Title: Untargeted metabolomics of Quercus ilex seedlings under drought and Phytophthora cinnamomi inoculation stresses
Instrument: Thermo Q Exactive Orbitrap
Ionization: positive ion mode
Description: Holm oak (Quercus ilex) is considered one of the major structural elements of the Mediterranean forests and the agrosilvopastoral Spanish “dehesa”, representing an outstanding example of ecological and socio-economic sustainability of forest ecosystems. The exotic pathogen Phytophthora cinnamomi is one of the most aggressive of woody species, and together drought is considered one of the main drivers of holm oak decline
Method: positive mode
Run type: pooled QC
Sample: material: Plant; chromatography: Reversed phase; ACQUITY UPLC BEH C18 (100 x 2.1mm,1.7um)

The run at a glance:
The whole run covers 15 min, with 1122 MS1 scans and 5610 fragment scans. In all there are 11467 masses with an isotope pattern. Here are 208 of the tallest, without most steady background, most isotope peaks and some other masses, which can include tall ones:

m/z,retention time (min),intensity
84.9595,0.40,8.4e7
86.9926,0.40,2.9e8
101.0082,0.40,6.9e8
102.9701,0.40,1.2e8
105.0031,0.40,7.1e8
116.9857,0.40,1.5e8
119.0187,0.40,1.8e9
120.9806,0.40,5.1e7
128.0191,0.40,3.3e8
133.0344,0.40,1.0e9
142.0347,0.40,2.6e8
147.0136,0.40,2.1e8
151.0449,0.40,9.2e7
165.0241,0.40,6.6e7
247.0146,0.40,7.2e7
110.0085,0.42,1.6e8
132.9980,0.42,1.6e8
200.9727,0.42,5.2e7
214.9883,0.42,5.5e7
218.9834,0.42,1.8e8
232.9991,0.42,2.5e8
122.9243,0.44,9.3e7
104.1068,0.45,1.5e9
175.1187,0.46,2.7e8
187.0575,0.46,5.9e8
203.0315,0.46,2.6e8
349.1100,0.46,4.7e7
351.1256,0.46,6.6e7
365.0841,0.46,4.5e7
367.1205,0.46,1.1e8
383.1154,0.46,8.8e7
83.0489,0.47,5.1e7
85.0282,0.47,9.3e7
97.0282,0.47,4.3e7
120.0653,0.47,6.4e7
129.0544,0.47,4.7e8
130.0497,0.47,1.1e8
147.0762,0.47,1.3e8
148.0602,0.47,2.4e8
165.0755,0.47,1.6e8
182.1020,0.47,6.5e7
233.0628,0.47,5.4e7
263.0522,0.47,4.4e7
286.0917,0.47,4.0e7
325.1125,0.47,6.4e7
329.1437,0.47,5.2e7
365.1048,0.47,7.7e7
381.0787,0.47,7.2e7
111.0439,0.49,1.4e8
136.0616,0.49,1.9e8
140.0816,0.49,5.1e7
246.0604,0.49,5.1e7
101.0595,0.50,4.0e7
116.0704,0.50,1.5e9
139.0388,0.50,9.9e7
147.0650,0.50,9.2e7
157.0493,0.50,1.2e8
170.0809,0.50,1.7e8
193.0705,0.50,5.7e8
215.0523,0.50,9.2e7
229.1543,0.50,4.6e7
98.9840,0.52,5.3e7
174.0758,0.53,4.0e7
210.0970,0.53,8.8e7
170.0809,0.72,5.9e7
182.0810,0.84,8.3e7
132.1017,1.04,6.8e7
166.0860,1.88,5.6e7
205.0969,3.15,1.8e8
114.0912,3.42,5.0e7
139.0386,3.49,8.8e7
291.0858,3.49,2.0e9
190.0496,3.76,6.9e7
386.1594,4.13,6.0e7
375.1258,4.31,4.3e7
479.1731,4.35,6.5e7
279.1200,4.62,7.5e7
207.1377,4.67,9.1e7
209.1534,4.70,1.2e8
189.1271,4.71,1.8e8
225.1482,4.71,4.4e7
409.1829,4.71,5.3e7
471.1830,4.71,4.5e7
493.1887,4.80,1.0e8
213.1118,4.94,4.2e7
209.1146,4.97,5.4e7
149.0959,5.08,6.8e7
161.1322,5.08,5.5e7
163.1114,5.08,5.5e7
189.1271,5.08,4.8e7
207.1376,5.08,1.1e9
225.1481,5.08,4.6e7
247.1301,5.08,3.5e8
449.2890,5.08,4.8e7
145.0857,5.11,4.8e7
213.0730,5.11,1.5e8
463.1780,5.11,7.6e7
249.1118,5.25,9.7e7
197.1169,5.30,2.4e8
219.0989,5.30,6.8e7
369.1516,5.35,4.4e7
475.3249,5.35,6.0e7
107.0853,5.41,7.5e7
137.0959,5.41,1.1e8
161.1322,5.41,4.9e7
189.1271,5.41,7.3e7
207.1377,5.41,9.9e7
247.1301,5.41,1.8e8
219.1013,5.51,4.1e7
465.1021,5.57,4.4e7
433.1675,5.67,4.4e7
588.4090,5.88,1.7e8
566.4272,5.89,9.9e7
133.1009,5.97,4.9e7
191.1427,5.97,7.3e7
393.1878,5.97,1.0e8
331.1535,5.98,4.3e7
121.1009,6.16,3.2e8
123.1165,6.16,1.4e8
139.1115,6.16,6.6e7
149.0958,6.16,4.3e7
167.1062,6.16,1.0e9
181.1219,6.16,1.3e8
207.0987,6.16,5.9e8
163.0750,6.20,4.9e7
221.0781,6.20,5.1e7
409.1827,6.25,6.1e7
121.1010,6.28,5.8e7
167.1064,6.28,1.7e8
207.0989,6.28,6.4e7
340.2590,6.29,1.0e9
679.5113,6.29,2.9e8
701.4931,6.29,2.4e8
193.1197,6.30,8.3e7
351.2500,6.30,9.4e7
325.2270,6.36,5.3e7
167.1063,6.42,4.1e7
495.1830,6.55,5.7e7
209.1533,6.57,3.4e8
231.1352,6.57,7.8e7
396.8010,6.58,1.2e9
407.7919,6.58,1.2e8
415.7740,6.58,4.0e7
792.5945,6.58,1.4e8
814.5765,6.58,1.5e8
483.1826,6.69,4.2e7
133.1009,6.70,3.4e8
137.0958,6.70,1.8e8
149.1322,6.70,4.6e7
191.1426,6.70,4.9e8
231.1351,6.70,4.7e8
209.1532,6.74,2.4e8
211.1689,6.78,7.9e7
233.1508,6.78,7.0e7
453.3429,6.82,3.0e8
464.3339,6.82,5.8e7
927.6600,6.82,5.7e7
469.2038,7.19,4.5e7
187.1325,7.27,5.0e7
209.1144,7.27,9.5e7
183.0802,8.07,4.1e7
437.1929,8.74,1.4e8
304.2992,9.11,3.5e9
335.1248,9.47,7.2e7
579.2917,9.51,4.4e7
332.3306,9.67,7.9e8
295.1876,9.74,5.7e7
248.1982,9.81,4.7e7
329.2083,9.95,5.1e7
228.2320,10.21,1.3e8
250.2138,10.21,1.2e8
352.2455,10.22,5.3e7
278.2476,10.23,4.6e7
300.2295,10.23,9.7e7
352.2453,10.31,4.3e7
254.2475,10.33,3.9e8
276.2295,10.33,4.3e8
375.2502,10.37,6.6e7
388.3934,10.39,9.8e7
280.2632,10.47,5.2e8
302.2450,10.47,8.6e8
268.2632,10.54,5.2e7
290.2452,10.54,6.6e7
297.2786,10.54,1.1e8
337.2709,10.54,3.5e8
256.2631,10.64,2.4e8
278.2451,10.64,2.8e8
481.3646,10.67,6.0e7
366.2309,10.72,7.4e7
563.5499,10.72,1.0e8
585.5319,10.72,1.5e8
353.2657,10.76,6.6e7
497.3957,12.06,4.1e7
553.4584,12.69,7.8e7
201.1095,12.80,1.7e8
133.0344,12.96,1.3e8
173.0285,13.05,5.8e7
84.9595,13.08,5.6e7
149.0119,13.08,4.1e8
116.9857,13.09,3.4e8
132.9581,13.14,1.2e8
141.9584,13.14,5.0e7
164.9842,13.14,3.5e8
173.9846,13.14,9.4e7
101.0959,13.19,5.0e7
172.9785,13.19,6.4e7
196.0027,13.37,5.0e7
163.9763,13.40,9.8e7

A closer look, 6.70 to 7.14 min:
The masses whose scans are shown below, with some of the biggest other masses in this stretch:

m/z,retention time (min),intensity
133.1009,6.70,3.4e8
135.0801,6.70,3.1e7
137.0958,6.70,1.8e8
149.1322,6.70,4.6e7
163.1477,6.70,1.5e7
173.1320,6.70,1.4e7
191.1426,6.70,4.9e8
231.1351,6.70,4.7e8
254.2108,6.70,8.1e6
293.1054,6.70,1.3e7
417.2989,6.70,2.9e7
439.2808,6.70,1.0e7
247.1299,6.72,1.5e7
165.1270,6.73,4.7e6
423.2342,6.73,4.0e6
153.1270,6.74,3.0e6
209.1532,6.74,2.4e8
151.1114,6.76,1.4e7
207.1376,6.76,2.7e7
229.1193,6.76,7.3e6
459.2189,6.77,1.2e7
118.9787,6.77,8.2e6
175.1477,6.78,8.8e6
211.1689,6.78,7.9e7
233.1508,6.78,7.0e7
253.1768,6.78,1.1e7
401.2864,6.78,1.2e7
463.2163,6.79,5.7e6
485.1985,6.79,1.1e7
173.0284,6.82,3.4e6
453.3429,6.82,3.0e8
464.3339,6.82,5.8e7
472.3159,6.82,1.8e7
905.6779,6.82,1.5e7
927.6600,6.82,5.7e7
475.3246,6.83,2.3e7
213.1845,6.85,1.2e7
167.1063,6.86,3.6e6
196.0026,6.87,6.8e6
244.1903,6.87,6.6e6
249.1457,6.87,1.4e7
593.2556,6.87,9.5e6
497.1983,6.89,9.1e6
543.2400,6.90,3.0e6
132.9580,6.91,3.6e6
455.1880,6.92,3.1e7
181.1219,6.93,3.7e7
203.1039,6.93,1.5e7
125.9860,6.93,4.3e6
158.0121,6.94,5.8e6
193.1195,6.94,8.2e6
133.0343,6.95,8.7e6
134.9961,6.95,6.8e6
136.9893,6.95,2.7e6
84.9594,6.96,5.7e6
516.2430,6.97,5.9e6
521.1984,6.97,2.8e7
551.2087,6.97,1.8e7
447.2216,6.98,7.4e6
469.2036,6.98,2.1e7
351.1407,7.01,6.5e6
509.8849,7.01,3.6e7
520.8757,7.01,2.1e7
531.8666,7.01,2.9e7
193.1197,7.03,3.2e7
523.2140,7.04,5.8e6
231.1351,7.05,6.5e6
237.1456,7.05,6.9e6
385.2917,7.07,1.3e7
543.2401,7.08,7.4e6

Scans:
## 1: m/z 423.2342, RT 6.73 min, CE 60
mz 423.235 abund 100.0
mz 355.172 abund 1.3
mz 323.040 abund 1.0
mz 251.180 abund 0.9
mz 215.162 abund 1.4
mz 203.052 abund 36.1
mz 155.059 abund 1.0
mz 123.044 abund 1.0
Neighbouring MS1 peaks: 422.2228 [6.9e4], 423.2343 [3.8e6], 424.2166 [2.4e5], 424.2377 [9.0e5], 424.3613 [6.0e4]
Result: Ion C21H36NaO7+, likely [M+Na]+ of C21H36O7; structure open. This scan alone may not settle the call. Estimated probability 0.87.
Peak assignments: 423.235 = C21H36NaO7+ precursor; 203.052 = C6H12NaO6+

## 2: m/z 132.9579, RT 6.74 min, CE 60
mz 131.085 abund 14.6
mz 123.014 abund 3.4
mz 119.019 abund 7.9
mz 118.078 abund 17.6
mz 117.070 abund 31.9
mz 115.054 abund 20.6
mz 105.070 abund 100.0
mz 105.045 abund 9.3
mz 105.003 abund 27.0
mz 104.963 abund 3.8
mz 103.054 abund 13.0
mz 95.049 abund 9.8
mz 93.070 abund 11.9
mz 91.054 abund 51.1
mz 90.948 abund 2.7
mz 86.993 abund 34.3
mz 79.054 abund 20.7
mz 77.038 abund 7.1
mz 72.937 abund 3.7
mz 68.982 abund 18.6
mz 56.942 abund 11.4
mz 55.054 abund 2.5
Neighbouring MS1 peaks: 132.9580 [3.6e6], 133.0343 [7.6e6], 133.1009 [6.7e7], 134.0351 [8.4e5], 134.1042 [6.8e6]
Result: No confident match or formula. The spectrum may be mixed.

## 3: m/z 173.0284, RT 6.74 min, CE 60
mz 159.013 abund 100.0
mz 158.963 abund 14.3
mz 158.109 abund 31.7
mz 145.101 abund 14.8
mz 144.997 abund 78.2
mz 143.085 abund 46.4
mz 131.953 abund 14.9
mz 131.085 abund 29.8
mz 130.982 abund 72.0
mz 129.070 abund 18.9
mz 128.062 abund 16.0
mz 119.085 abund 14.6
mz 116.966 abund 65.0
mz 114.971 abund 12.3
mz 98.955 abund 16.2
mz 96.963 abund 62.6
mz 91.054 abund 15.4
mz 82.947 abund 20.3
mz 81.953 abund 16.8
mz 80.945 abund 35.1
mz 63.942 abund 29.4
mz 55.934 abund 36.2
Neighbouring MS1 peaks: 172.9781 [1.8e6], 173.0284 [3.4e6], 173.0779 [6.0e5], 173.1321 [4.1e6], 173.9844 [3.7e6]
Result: Reads as inorganic or metal-containing ion. This scan alone may not settle the call. Estimated probability 0.78. The spectrum may be mixed.

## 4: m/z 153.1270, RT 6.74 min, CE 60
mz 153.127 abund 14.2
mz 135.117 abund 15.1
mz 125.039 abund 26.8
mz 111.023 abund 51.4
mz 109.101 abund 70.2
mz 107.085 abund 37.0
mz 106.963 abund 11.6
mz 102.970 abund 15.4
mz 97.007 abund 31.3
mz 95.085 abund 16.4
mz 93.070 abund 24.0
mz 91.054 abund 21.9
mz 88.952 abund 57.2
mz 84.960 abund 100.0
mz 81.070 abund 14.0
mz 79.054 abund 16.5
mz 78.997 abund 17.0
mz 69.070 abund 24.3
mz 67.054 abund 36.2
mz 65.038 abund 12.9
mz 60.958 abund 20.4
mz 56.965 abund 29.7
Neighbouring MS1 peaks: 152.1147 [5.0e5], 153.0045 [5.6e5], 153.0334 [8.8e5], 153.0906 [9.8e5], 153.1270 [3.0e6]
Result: Ion C10H17O+, likely [M+H]+ of C10H16O; structure open. Much of the strong signal is not assigned to this ion. The spectrum may be mixed.

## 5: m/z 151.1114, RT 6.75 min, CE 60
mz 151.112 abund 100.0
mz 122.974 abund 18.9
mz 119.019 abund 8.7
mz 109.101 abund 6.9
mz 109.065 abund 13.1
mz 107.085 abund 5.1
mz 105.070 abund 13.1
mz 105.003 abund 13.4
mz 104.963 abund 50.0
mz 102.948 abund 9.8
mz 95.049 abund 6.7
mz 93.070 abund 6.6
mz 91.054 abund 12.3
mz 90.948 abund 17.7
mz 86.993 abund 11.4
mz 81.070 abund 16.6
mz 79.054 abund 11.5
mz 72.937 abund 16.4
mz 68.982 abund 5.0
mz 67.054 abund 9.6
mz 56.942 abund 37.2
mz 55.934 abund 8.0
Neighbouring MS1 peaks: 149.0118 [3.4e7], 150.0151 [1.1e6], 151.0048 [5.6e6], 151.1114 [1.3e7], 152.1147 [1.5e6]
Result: Tentative composition C10H15O+.

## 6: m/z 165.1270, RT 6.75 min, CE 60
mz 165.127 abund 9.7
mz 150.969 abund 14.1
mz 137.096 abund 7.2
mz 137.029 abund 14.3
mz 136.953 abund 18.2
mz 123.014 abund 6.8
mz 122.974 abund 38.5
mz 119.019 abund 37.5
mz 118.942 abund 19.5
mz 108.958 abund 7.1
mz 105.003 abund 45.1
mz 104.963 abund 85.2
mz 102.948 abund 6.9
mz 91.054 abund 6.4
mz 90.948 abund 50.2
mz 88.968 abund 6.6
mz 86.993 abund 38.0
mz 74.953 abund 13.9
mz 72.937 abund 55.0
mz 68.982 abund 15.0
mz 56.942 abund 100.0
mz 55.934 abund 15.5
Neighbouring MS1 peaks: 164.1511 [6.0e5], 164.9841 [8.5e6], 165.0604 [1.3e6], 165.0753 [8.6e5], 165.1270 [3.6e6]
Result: The ion is C11H17O+. This ion alone may not settle the call. Much of the strong signal is not assigned to this ion. The spectrum may be mixed.

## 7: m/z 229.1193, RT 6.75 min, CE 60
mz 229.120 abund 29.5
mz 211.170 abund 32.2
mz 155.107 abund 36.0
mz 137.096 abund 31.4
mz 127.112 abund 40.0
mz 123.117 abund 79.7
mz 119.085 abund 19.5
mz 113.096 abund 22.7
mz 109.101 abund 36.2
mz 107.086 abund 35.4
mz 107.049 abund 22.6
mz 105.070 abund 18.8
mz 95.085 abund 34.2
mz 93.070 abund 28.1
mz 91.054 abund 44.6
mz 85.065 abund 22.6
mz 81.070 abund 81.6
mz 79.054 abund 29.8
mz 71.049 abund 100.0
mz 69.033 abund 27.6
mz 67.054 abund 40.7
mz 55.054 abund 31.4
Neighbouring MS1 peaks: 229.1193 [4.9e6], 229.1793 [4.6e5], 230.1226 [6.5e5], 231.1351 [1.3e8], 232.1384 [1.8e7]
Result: The ion is C13H18NaO2+. This ion alone may not settle the call. Estimated probability 0.91.
Peak assignments: 229.120 = C13H18NaO2+ precursor; 155.107 = C9H15O2+ loss of C4H3Na; 137.096 = C9H13O+ loss of C4H5NaO; 127.112 = C8H15O+; 123.117 = C9H15+; 119.085 = C9H11+; 113.096 = C7H13O+; 109.101 = C8H13+; 107.086 = C8H11+; 107.049 = C7H7O+; 105.070 = C8H9+; 95.085 = C7H11+; 93.070 = C7H9+; 91.054 = C7H7+; 85.065 = C5H9O+; 81.070 = C6H9+; 79.054 = C6H7+; 71.049 = C4H7O+; 69.033 = C4H5O+; 67.054 = C5H7+; 55.054 = C4H7+

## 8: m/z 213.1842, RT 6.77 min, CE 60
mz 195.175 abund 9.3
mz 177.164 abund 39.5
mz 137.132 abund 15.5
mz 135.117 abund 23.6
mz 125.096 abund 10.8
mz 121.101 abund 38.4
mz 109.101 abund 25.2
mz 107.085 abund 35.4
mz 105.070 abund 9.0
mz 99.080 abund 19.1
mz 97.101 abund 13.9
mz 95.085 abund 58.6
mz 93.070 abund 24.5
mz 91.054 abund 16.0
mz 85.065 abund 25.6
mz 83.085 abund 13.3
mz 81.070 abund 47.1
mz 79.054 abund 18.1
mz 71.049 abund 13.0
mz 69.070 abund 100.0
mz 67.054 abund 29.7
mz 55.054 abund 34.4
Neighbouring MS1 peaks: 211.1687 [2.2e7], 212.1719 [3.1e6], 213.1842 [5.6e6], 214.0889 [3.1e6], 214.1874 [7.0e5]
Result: Ion C13H25O2+, likely [M+H]+ of C13H24O2; structure open. Estimated probability 0.89.
Peak assignments: 177.164 = C13H21+ loss of 2 H2O; 137.132 = C10H17+ loss of C3H8O2; 135.117 = C10H15+; 125.096 = C8H13O+ loss of C5H12O; 109.101 = C8H13+; 107.085 = C8H11+; 105.070 = C8H9+; 99.080 = C6H11O+; 97.101 = C7H13+; 95.085 = C7H11+; 93.070 = C7H9+; 91.054 = C7H7+; 85.065 = C5H9O+; 83.085 = C6H11+; 81.070 = C6H9+; 79.054 = C6H7+; 71.049 = C4H7O+; 69.070 = C5H9+; 67.054 = C5H7+; 55.054 = C4H7+

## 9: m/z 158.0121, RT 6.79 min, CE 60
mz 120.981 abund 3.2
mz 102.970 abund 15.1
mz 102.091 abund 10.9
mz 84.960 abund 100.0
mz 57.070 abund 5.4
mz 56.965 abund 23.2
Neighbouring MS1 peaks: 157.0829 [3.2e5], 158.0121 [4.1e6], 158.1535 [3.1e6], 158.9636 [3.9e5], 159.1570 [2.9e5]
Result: Reads as inorganic or metal-containing ion. Estimated probability 0.80.

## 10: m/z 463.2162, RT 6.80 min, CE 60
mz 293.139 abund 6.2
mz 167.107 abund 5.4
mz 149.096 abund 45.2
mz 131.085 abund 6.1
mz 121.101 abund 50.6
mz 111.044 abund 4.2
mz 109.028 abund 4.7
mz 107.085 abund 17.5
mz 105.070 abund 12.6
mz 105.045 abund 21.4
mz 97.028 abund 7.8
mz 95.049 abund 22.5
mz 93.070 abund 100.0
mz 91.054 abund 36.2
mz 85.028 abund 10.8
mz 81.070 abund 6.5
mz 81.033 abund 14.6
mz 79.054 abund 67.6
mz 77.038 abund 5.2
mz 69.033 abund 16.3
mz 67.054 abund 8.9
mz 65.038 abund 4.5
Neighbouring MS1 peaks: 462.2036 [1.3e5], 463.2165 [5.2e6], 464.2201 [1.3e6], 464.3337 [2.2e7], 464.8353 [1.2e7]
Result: The ion is C21H35O11+. Estimated probability 0.96.
Peak assignments: 167.107 = C10H15O2+; 149.096 = C10H13O+; 131.085 = C10H11+; 121.101 = C9H13+; 111.044 = C6H7O2+; 109.028 = C6H5O2+; 107.085 = C8H11+; 105.070 = C8H9+; 97.028 = C5H5O2+; 95.049 = C6H7O+; 93.070 = C7H9+; 91.054 = C7H7+; 85.028 = C4H5O2+; 81.070 = C6H9+; 81.033 = C5H5O+; 79.054 = C6H7+; 77.038 = C6H5+; 69.033 = C4H5O+; 67.054 = C5H7+; 65.038 = C5H5+

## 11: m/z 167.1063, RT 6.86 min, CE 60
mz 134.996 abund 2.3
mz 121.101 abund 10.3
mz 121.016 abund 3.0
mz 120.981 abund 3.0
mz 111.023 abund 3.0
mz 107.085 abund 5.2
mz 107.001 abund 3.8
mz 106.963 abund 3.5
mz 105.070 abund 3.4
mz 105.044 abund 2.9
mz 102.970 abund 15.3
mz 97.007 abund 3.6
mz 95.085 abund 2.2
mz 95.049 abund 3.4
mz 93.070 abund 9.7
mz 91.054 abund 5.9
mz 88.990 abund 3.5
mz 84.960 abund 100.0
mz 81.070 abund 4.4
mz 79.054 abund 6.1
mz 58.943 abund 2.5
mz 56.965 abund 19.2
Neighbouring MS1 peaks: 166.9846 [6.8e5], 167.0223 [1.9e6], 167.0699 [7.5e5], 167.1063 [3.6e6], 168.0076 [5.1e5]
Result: Ion C10H15O2+, likely [M+H]+ of C10H14O2; structure open. Much of the strong signal is not assigned to this ion. The spectrum may be mixed.

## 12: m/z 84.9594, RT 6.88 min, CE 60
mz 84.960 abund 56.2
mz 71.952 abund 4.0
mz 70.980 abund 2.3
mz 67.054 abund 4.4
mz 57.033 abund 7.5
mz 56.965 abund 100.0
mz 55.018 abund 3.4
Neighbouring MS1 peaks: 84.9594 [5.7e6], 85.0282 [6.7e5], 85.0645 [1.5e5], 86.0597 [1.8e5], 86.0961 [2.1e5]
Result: Reads as inorganic or metal-containing ion. Estimated probability 0.80.

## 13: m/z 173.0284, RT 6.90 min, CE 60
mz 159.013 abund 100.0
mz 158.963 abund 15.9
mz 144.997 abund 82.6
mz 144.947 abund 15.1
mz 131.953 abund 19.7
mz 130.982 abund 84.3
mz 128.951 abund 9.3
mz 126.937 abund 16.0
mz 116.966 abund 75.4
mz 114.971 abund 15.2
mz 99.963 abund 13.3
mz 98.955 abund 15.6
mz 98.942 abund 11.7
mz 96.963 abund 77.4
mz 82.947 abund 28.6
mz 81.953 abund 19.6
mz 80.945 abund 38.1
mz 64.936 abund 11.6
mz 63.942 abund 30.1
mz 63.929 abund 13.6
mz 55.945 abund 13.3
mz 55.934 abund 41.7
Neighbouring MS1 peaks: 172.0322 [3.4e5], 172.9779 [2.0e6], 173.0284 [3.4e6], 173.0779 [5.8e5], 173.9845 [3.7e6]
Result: Reads as inorganic or metal-containing ion. Estimated probability 0.80. The spectrum may be mixed.

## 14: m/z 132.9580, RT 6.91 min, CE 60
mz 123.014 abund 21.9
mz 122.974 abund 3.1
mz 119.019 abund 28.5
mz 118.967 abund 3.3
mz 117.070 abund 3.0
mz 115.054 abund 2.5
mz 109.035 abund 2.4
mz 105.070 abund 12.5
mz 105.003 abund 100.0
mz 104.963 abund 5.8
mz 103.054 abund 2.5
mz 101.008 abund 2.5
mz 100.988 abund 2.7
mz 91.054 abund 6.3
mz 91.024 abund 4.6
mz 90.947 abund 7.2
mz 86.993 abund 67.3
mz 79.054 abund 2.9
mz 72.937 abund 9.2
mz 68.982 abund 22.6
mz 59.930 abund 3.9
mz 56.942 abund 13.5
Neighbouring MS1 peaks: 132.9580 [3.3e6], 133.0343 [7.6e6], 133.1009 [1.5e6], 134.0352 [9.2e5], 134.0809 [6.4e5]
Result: No confident match or formula. The spectrum may be mixed.

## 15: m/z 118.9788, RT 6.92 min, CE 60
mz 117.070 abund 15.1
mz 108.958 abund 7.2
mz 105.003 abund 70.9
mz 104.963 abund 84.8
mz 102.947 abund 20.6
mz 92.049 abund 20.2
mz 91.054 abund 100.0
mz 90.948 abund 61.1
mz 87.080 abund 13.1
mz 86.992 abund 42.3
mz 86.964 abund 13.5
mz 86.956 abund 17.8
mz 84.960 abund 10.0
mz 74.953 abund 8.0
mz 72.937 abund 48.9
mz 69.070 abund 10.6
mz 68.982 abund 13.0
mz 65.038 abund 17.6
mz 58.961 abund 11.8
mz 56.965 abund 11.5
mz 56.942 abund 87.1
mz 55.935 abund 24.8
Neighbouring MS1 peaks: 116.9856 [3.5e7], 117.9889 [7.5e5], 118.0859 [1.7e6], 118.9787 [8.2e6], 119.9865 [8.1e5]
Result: Reads as inorganic or metal-containing ion. Estimated probability 0.80.

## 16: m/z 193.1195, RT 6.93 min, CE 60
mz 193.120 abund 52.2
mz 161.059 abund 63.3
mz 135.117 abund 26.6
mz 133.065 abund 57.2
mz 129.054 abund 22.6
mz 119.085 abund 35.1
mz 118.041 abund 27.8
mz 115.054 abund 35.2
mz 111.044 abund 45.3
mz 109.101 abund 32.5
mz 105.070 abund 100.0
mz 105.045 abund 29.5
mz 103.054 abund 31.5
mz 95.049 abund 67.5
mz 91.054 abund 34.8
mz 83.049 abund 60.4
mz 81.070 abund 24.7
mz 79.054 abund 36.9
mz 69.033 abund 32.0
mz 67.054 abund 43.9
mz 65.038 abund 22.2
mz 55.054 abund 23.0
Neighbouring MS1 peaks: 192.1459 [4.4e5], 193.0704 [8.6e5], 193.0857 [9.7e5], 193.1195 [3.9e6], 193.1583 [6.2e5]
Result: Ion C10H18NaO2+, likely [M+Na]+ of C10H18O2; structure open. Estimated probability 0.74.
Candidates for C10H18O2 [M+Na]+, with the chance of each: Sobrerol, CC1=CCC(C(C)(C)O)CC1O, p=0.41; 2-exo-hydroxy-1,8-cineole, CC1(C)OC2(C)CCC1CC2O, p=0.07; 1,7,7-trimethylbicyclo[2.2.1]heptane-2,3-diol, CC1(C)C2CCC1(C)C(O)C2O, p=0.04; 2-[(1S)-4-(hydroxymethyl)cyclohex-3-en-1-yl]propan-2-ol, CC(C)(O)C1CC=C(CO)CC1, p=0.03; CC1(C)C2CC(O)C(C)(O)C1C2, p=0.03; other, p=0.42
Peak assignments: 193.120 = C10H18NaO2+ precursor; 135.117 = C10H15+; 119.085 = C9H11+; 109.101 = C8H13+ loss of C2H5NaO2; 105.070 = C8H9+; 95.049 = C6H7O+; 91.054 = C7H7+; 83.049 = C5H7O+; 81.070 = C6H9+; 79.054 = C6H7+; 69.033 = C4H5O+; 67.054 = C5H7+; 65.038 = C5H5+; 55.054 = C4H7+

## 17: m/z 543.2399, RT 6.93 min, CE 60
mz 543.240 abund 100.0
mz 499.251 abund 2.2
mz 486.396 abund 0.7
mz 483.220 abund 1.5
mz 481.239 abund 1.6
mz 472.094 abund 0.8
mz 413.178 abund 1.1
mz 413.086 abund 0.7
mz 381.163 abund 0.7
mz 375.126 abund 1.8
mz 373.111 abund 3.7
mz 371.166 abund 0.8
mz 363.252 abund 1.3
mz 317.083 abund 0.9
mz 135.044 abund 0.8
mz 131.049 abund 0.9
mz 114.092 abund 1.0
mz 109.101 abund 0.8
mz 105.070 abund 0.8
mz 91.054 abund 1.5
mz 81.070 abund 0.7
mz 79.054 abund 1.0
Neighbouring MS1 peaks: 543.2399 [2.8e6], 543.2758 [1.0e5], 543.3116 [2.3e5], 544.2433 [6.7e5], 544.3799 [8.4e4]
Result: Tentative composition C24H40NaO12+. Estimated probability 0.55.
Peak assignments: 543.240 = C24H40NaO12+ precursor; 499.251 = C23H40NaO10+ loss of CO2; 483.220 = C22H36NaO10+ loss of C2H4O2; 481.239 = C23H38NaO9+ loss of CH2O3; 413.178 = C18H30NaO9+; 375.126 = C14H24NaO10+; 373.111 = C14H22NaO10+; 371.166 = C16H28NaO8+; 363.252 = C22H35O4+; 317.083 = C11H18NaO9+; 135.044 = C8H7O2+; 131.049 = C9H7O+; 109.101 = C8H13+; 105.070 = C8H9+; 91.054 = C7H7+; 81.070 = C6H9+; 79.054 = C6H7+

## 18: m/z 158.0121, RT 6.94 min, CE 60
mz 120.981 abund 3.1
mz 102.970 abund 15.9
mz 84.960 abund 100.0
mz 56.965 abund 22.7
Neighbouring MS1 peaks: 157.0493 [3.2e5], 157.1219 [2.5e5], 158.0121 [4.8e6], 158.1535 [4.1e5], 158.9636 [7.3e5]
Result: Reads as inorganic or metal-containing ion. Estimated probability 0.80.

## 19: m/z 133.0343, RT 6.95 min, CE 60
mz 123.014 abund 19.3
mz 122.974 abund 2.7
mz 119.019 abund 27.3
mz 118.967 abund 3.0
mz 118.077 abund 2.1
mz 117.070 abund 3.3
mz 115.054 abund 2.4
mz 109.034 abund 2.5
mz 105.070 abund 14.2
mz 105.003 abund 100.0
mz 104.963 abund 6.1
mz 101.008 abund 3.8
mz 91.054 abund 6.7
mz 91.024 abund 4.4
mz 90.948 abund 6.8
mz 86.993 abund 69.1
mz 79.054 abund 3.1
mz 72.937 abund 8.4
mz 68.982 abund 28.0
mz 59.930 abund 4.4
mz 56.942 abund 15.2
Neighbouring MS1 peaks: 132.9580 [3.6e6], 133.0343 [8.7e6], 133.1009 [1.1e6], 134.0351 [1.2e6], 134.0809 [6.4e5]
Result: Reads as magnesium adduct ion (MgC3H9O4+). Estimated probability 0.97.

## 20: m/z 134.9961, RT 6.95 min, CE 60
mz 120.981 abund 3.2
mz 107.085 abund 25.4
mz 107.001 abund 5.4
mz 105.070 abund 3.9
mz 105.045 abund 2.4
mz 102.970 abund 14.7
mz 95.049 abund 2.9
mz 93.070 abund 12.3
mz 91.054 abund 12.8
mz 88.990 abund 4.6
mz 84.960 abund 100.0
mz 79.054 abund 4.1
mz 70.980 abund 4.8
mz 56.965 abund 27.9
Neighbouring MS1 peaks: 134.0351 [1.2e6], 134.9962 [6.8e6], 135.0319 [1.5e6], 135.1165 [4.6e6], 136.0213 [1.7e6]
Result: Reads as calcium adduct ion (CaC2H7O4+). Estimated probability 0.78. The spectrum may be mixed.

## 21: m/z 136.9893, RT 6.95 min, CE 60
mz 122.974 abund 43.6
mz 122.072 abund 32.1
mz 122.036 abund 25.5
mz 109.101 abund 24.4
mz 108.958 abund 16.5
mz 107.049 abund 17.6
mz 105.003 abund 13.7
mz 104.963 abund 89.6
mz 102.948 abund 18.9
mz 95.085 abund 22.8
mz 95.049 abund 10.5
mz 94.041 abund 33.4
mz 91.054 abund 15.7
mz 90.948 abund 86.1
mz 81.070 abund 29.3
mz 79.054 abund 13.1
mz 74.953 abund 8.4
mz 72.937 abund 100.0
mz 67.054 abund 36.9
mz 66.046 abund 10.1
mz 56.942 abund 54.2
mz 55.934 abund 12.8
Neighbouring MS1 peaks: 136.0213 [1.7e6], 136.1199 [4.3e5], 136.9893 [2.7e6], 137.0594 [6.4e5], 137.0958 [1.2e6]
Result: Reads as inorganic or metal-containing ion. Estimated probability 0.80. The spectrum may be mixed.

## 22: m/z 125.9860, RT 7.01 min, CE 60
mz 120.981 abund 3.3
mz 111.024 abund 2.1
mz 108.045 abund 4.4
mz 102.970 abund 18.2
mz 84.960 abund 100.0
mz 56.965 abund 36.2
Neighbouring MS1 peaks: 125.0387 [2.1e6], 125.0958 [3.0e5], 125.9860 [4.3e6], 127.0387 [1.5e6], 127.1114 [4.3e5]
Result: Reads as calcium adduct ion (CaC3H4NO2+). Estimated probability 0.65.

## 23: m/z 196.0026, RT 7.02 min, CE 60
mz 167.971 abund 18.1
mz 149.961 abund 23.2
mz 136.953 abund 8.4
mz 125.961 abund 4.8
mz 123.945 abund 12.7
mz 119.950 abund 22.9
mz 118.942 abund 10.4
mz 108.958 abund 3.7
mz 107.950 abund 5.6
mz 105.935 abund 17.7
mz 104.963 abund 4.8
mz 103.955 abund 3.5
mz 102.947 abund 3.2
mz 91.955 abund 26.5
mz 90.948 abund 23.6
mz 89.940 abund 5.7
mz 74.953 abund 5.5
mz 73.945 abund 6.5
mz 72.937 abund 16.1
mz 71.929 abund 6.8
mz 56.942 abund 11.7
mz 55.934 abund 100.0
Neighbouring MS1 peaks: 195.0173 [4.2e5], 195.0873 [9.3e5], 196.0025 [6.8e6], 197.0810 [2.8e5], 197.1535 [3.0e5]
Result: Reads as inorganic or metal-containing ion. Estimated probability 0.80.

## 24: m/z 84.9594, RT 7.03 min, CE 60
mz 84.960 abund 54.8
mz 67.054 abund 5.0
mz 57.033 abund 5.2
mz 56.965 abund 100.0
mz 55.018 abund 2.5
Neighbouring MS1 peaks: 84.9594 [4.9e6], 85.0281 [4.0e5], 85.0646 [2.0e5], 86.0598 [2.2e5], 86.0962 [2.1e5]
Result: Reads as inorganic or metal-containing ion. Estimated probability 0.80.

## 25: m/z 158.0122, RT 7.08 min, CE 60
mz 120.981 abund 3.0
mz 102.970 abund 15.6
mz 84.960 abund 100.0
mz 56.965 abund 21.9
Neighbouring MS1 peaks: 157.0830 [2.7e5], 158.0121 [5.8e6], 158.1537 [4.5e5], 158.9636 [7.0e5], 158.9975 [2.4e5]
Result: Reads as inorganic or metal-containing ion. Estimated probability 0.80.

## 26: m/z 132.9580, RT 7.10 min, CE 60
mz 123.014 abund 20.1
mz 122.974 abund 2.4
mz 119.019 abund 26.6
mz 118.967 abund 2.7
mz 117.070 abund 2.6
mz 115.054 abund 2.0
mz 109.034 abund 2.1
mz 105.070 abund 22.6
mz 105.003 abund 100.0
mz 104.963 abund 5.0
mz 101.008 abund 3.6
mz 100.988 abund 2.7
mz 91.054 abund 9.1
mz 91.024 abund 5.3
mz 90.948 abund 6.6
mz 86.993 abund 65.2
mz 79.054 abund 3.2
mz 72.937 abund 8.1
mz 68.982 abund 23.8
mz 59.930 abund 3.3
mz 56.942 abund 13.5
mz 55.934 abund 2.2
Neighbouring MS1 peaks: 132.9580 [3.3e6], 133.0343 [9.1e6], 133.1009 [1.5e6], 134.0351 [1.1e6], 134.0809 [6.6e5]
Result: No annotation. The spectrum may be mixed.

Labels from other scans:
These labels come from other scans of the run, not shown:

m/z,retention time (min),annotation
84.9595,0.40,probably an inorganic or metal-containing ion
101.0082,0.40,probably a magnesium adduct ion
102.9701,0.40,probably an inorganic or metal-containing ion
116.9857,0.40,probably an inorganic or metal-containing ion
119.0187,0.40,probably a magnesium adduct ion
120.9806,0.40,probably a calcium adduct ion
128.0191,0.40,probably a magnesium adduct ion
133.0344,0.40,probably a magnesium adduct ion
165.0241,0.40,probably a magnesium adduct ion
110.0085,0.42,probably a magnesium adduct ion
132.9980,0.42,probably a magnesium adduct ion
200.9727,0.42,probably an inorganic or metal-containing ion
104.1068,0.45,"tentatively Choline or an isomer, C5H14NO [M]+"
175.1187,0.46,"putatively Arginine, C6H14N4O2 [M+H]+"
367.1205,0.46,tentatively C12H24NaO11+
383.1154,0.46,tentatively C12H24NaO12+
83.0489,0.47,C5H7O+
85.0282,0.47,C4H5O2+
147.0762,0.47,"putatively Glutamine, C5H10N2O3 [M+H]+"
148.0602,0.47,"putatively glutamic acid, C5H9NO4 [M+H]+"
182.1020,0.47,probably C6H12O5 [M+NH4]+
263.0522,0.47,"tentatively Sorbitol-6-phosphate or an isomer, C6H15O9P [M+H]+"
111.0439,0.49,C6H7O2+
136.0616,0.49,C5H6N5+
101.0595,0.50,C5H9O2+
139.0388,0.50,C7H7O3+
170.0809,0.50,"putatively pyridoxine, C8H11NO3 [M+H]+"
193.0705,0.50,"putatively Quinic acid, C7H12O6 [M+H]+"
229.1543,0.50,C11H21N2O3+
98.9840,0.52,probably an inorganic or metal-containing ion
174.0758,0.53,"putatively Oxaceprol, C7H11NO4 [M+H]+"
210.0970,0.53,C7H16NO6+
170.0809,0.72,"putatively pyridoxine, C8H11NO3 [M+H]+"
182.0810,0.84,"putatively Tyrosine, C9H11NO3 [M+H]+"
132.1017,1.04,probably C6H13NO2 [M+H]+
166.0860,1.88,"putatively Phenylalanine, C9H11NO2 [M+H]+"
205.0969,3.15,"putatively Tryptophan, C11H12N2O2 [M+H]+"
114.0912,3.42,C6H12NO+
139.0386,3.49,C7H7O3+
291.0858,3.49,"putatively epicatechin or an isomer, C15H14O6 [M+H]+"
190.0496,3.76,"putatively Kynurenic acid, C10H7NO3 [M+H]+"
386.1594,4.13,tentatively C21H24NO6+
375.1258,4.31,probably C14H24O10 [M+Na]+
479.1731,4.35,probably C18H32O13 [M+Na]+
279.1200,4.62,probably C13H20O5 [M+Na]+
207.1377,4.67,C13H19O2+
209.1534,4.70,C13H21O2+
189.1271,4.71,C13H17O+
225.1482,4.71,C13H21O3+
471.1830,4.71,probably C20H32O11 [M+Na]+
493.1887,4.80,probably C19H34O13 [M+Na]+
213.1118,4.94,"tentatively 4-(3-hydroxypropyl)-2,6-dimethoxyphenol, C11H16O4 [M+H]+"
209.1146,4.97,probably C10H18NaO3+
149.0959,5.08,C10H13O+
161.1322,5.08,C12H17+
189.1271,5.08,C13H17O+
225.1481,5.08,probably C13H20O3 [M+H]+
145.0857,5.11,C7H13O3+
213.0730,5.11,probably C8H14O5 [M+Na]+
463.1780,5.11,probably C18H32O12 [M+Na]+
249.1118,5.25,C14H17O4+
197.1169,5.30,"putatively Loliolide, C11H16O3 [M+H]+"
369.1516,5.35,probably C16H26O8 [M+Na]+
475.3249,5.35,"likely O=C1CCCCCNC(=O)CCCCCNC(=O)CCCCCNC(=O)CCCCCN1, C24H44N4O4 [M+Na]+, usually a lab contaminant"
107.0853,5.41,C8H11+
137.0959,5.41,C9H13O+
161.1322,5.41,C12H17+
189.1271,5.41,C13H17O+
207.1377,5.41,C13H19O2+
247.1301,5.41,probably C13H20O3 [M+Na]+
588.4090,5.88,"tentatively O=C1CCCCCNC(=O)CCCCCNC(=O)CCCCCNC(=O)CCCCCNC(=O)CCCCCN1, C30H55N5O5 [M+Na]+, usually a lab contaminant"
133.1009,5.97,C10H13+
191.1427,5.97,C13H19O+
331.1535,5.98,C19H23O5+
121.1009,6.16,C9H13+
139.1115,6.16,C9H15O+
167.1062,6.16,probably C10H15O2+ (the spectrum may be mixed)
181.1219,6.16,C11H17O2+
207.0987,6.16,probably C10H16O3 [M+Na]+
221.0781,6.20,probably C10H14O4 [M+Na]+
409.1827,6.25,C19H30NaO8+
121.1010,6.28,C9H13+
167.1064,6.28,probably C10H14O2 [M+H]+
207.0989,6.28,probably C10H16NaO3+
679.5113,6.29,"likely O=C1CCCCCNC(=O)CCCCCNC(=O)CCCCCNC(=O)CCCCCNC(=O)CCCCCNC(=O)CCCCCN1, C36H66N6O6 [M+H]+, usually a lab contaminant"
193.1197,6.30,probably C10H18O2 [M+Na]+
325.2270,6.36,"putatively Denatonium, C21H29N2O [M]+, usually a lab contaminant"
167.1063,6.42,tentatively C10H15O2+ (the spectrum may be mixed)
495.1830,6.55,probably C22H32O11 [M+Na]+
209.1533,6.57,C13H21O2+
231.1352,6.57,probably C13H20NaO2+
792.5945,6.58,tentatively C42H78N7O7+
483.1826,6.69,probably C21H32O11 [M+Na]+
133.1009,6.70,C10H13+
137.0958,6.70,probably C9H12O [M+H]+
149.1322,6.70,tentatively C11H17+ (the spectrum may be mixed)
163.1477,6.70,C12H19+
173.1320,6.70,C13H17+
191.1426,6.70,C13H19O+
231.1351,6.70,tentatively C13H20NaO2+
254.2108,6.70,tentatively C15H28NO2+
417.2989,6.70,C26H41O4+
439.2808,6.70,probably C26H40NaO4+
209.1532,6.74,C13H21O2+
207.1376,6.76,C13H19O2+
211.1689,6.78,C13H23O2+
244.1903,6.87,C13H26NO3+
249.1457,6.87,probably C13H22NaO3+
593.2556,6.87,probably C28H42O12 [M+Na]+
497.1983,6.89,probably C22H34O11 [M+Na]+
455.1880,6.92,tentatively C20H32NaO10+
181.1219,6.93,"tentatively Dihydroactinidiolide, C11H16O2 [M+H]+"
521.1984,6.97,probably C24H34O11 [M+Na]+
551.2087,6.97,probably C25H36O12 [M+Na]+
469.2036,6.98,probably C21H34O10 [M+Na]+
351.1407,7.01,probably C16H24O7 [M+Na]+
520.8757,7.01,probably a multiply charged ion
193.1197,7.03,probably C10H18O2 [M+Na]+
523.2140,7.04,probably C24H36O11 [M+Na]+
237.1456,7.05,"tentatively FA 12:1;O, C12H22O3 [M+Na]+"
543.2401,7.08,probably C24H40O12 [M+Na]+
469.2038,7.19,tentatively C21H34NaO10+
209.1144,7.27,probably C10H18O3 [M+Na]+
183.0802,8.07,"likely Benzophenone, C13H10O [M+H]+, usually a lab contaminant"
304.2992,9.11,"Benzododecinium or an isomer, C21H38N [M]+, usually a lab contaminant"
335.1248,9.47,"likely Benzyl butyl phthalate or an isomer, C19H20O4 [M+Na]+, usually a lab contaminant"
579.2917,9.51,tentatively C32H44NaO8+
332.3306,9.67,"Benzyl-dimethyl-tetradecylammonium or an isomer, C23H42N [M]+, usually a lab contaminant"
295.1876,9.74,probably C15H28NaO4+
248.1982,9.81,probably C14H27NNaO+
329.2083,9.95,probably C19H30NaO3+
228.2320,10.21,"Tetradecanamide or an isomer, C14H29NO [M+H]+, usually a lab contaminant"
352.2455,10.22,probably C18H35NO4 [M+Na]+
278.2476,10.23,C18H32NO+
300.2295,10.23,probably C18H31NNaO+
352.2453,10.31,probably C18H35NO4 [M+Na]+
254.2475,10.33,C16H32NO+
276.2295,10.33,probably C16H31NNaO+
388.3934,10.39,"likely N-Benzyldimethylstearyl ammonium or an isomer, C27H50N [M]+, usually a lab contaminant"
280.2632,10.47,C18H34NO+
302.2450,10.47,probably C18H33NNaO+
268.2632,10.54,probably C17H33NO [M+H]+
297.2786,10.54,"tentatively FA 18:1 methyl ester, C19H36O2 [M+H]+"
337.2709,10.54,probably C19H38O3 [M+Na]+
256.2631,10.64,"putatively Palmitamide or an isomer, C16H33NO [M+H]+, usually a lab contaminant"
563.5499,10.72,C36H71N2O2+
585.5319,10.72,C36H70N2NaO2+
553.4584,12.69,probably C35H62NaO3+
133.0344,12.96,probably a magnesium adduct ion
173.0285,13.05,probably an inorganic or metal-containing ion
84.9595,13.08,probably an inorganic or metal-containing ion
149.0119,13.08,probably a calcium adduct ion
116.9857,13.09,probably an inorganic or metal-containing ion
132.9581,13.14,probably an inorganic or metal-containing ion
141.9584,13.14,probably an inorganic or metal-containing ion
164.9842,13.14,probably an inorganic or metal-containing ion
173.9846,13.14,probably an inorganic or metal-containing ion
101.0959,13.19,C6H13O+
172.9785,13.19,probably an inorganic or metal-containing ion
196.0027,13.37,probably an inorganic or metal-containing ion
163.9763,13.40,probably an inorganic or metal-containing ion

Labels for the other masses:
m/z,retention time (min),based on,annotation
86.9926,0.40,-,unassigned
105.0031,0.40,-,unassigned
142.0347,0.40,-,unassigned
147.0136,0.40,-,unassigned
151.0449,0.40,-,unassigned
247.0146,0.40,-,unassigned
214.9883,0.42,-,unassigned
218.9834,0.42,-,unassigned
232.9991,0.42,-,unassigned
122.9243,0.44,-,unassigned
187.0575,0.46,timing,probably [M+Na]+ of the molecule that gives 182.1020 (C6H12O5)
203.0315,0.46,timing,probably [M+K]+ of the molecule that gives 182.1020 (C6H12O5)
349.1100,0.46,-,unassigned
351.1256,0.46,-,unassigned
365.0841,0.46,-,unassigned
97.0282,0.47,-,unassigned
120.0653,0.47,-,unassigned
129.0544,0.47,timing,probably [M+H-2H2O]+ of the molecule that gives 182.1020 (C6H12O5)
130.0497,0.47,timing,probably [M+H-H2O]+ of the molecule that gives 148.0602 (putatively glutamic acid)
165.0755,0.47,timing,probably [M+H]+ of the molecule that gives 182.1020 (C6H12O5)
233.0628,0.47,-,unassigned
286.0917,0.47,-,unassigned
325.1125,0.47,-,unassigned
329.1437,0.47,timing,probably [2M+H]+ of the molecule that gives 182.1020 (C6H12O5)
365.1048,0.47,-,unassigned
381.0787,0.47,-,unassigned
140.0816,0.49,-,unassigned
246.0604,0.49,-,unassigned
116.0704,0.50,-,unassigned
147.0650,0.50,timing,probably [M+H-H2O]+ of the molecule that gives 182.1020 (C6H12O5)
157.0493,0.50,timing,probably [M+H-2H2O]+ of the molecule that gives 193.0705 (putatively Quinic acid)
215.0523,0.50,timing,probably [M+Na]+ of the molecule that gives 193.0705 (putatively Quinic acid)
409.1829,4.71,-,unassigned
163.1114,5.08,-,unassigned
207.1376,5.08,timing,probably [M+H-H2O]+ of the molecule that gives 225.1481 (C13H20O3)
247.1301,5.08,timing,probably [M+Na]+ of the molecule that gives 225.1481 (C13H20O3)
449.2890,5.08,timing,probably [2M+H]+ of the molecule that gives 225.1481 (C13H20O3)
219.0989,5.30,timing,probably [M+Na]+ of the molecule that gives 197.1169 (putatively Loliolide)
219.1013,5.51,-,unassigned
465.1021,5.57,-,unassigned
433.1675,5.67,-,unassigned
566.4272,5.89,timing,"probably [M+H]+ of the molecule that gives 588.4090 (C30H55N5O5), usually a lab contaminant"
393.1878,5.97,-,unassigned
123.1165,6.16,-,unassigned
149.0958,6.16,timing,probably [M+H-2H2O]+ of the molecule that gives 207.0987 (C10H16O3)
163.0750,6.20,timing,probably [M+H-2H2O]+ of the molecule that gives 221.0781 (C10H14O4)
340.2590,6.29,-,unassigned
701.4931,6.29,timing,"probably [M+Na]+ of the molecule that gives 679.5113 (C36H66N6O6), usually a lab contaminant"
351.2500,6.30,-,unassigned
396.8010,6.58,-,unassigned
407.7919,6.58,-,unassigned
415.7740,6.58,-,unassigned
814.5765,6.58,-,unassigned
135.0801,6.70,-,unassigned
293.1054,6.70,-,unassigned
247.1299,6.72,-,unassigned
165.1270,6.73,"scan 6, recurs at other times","probably C11H17O+ (the spectrum may be mixed) (perhaps background, or a peak's tail)"
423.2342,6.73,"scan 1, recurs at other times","probably C21H36O7 [M+Na]+ (perhaps background, or a peak's tail)"
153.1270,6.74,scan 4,probably C10H16O [M+H]+ (the spectrum may be mixed)
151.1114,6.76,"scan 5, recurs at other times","tentatively C10H15O+ (perhaps background, or a peak's tail)"
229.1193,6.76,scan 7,probably C13H18NaO2+
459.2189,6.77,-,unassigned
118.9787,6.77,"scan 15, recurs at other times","probably an inorganic or metal-containing ion (perhaps background, or a peak's tail)"
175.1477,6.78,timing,probably [M+H-2H2O]+ of the molecule that gives 211.1689 (C13H22O2)
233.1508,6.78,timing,probably [M+Na]+ of the molecule that gives 211.1689 (C13H22O2)
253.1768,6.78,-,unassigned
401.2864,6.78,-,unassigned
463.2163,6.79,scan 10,C21H35O11+
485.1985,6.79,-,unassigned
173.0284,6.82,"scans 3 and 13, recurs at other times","probably an inorganic or metal-containing ion (perhaps background, or a peak's tail)"
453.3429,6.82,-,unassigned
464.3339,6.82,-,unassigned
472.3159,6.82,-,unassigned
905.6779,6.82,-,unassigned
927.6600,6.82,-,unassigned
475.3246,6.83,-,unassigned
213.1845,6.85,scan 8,probably C13H24O2 [M+H]+
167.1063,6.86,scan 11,probably C10H14O2 [M+H]+ (the spectrum may be mixed)
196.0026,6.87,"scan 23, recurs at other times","probably an inorganic or metal-containing ion (perhaps background, or a peak's tail)"
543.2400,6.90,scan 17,tentatively C24H40NaO12+
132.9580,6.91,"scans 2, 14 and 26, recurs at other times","unassigned (perhaps background, or a peak's tail)"
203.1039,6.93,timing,probably [M+Na]+ of the molecule that gives 181.1219 (tentatively Dihydroactinidiolide)
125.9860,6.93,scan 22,probably a calcium adduct ion
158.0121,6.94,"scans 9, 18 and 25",probably an inorganic or metal-containing ion
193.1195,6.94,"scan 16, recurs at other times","probably C10H18O2 [M+Na]+ (perhaps background, or a peak's tail)"
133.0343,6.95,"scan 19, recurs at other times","probably a magnesium adduct ion (perhaps background, or a peak's tail)"
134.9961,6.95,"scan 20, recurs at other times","probably a calcium adduct ion (perhaps background, or a peak's tail)"
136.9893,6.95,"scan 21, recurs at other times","probably an inorganic or metal-containing ion (perhaps background, or a peak's tail)"
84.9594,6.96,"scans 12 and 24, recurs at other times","probably an inorganic or metal-containing ion (perhaps background, or a peak's tail)"
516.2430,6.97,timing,probably [M+NH4]+ of the molecule that gives 521.1984 (C24H34O11)
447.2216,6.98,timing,probably [M+H]+ of the molecule that gives 469.2036 (C21H34O10)
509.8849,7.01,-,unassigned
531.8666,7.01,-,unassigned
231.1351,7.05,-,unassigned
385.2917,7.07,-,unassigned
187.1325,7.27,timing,probably [M+H]+ of the molecule that gives 209.1144 (C10H18O3)
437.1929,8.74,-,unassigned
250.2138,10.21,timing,"probably [M+Na]+ of the molecule that gives 228.2320 (Tetradecanamide or an isomer), usually a lab contaminant"
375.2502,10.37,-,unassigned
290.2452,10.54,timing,probably [M+Na]+ of the molecule that gives 268.2632 (C17H33NO)
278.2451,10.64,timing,"probably [M+Na]+ of the molecule that gives 256.2631 (putatively Palmitamide or an isomer), usually a lab contaminant"
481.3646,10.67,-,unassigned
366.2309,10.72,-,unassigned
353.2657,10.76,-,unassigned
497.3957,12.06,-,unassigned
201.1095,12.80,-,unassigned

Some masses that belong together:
- At 0.47 min, 2 masses probably come from one molecule, putatively glutamic acid (C5H9NO4): 148.0602 [M+H]+ and 130.0497 [M+H-H2O]+.
- At 0.47 min, 7 masses probably come from one molecule, C6H12O5: 182.1020 [M+NH4]+, 165.0755 [M+H]+, 187.0575 [M+Na]+, 203.0315 [M+K]+, 147.0650 [M+H-H2O]+, 129.0544 [M+H-2H2O]+ and 329.1437 [2M+H]+.
- At 0.50 min, 3 masses probably come from one molecule, putatively Quinic acid (C7H12O6): 193.0705 [M+H]+, 215.0523 [M+Na]+ and 157.0493 [M+H-2H2O]+.
- At 5.08 min, 4 masses probably come from one molecule, C13H20O3: 225.1481 [M+H]+, 247.1301 [M+Na]+, 207.1376 [M+H-H2O]+ and 449.2890 [2M+H]+.
- At 5.30 min, 2 masses probably come from one molecule, putatively Loliolide (C11H16O3): 197.1169 [M+H]+ and 219.0989 [M+Na]+.
- At 5.88 min, 2 masses probably come from one molecule, tentatively O=C1CCCCCNC(=O)CCCCCNC(=O)CCCCCNC(=O)CCCCCNC(=O)CCCCCN1 (C30H55N5O5), usually a lab contaminant: 588.4090 [M+Na]+ and 566.4272 [M+H]+.
- At 6.16 min, 2 masses probably come from one molecule, C10H16O3: 207.0987 [M+Na]+ and 149.0958 [M+H-2H2O]+.
- At 6.20 min, 2 masses probably come from one molecule, C10H14O4: 221.0781 [M+Na]+ and 163.0750 [M+H-2H2O]+.
- At 6.29 min, 2 masses probably come from one molecule, likely O=C1CCCCCNC(=O)CCCCCNC(=O)CCCCCNC(=O)CCCCCNC(=O)CCCCCNC(=O)CCCCCN1 (C36H66N6O6), usually a lab contaminant: 679.5113 [M+H]+ and 701.4931 [M+Na]+.
- At 6.78 min, 3 masses probably come from one molecule, C13H22O2: 211.1689 [M+H]+, 233.1508 [M+Na]+ and 175.1477 [M+H-2H2O]+.
- At 6.93 min, 2 masses probably come from one molecule, tentatively Dihydroactinidiolide (C11H16O2): 181.1219 [M+H]+ and 203.1039 [M+Na]+.
- At 6.97 min, 2 masses probably come from one molecule, C24H34O11: 521.1984 [M+Na]+ and 516.2430 [M+NH4]+.
- At 6.98 min, 2 masses probably come from one molecule, C21H34O10: 469.2036 [M+Na]+ and 447.2216 [M+H]+.
- At 7.27 min, 2 masses probably come from one molecule, C10H18O3: 209.1144 [M+Na]+ and 187.1325 [M+H]+.
- At 10.21 min, 2 masses probably come from one molecule, Tetradecanamide or an isomer (C14H29NO), usually a lab contaminant: 228.2320 [M+H]+ and 250.2138 [M+Na]+.
- At 10.54 min, 2 masses probably come from one molecule, C17H33NO: 268.2632 [M+H]+ and 290.2452 [M+Na]+.
- At 10.64 min, 2 masses probably come from one molecule, putatively Palmitamide or an isomer (C16H33NO), usually a lab contaminant: 256.2631 [M+H]+ and 278.2451 [M+Na]+.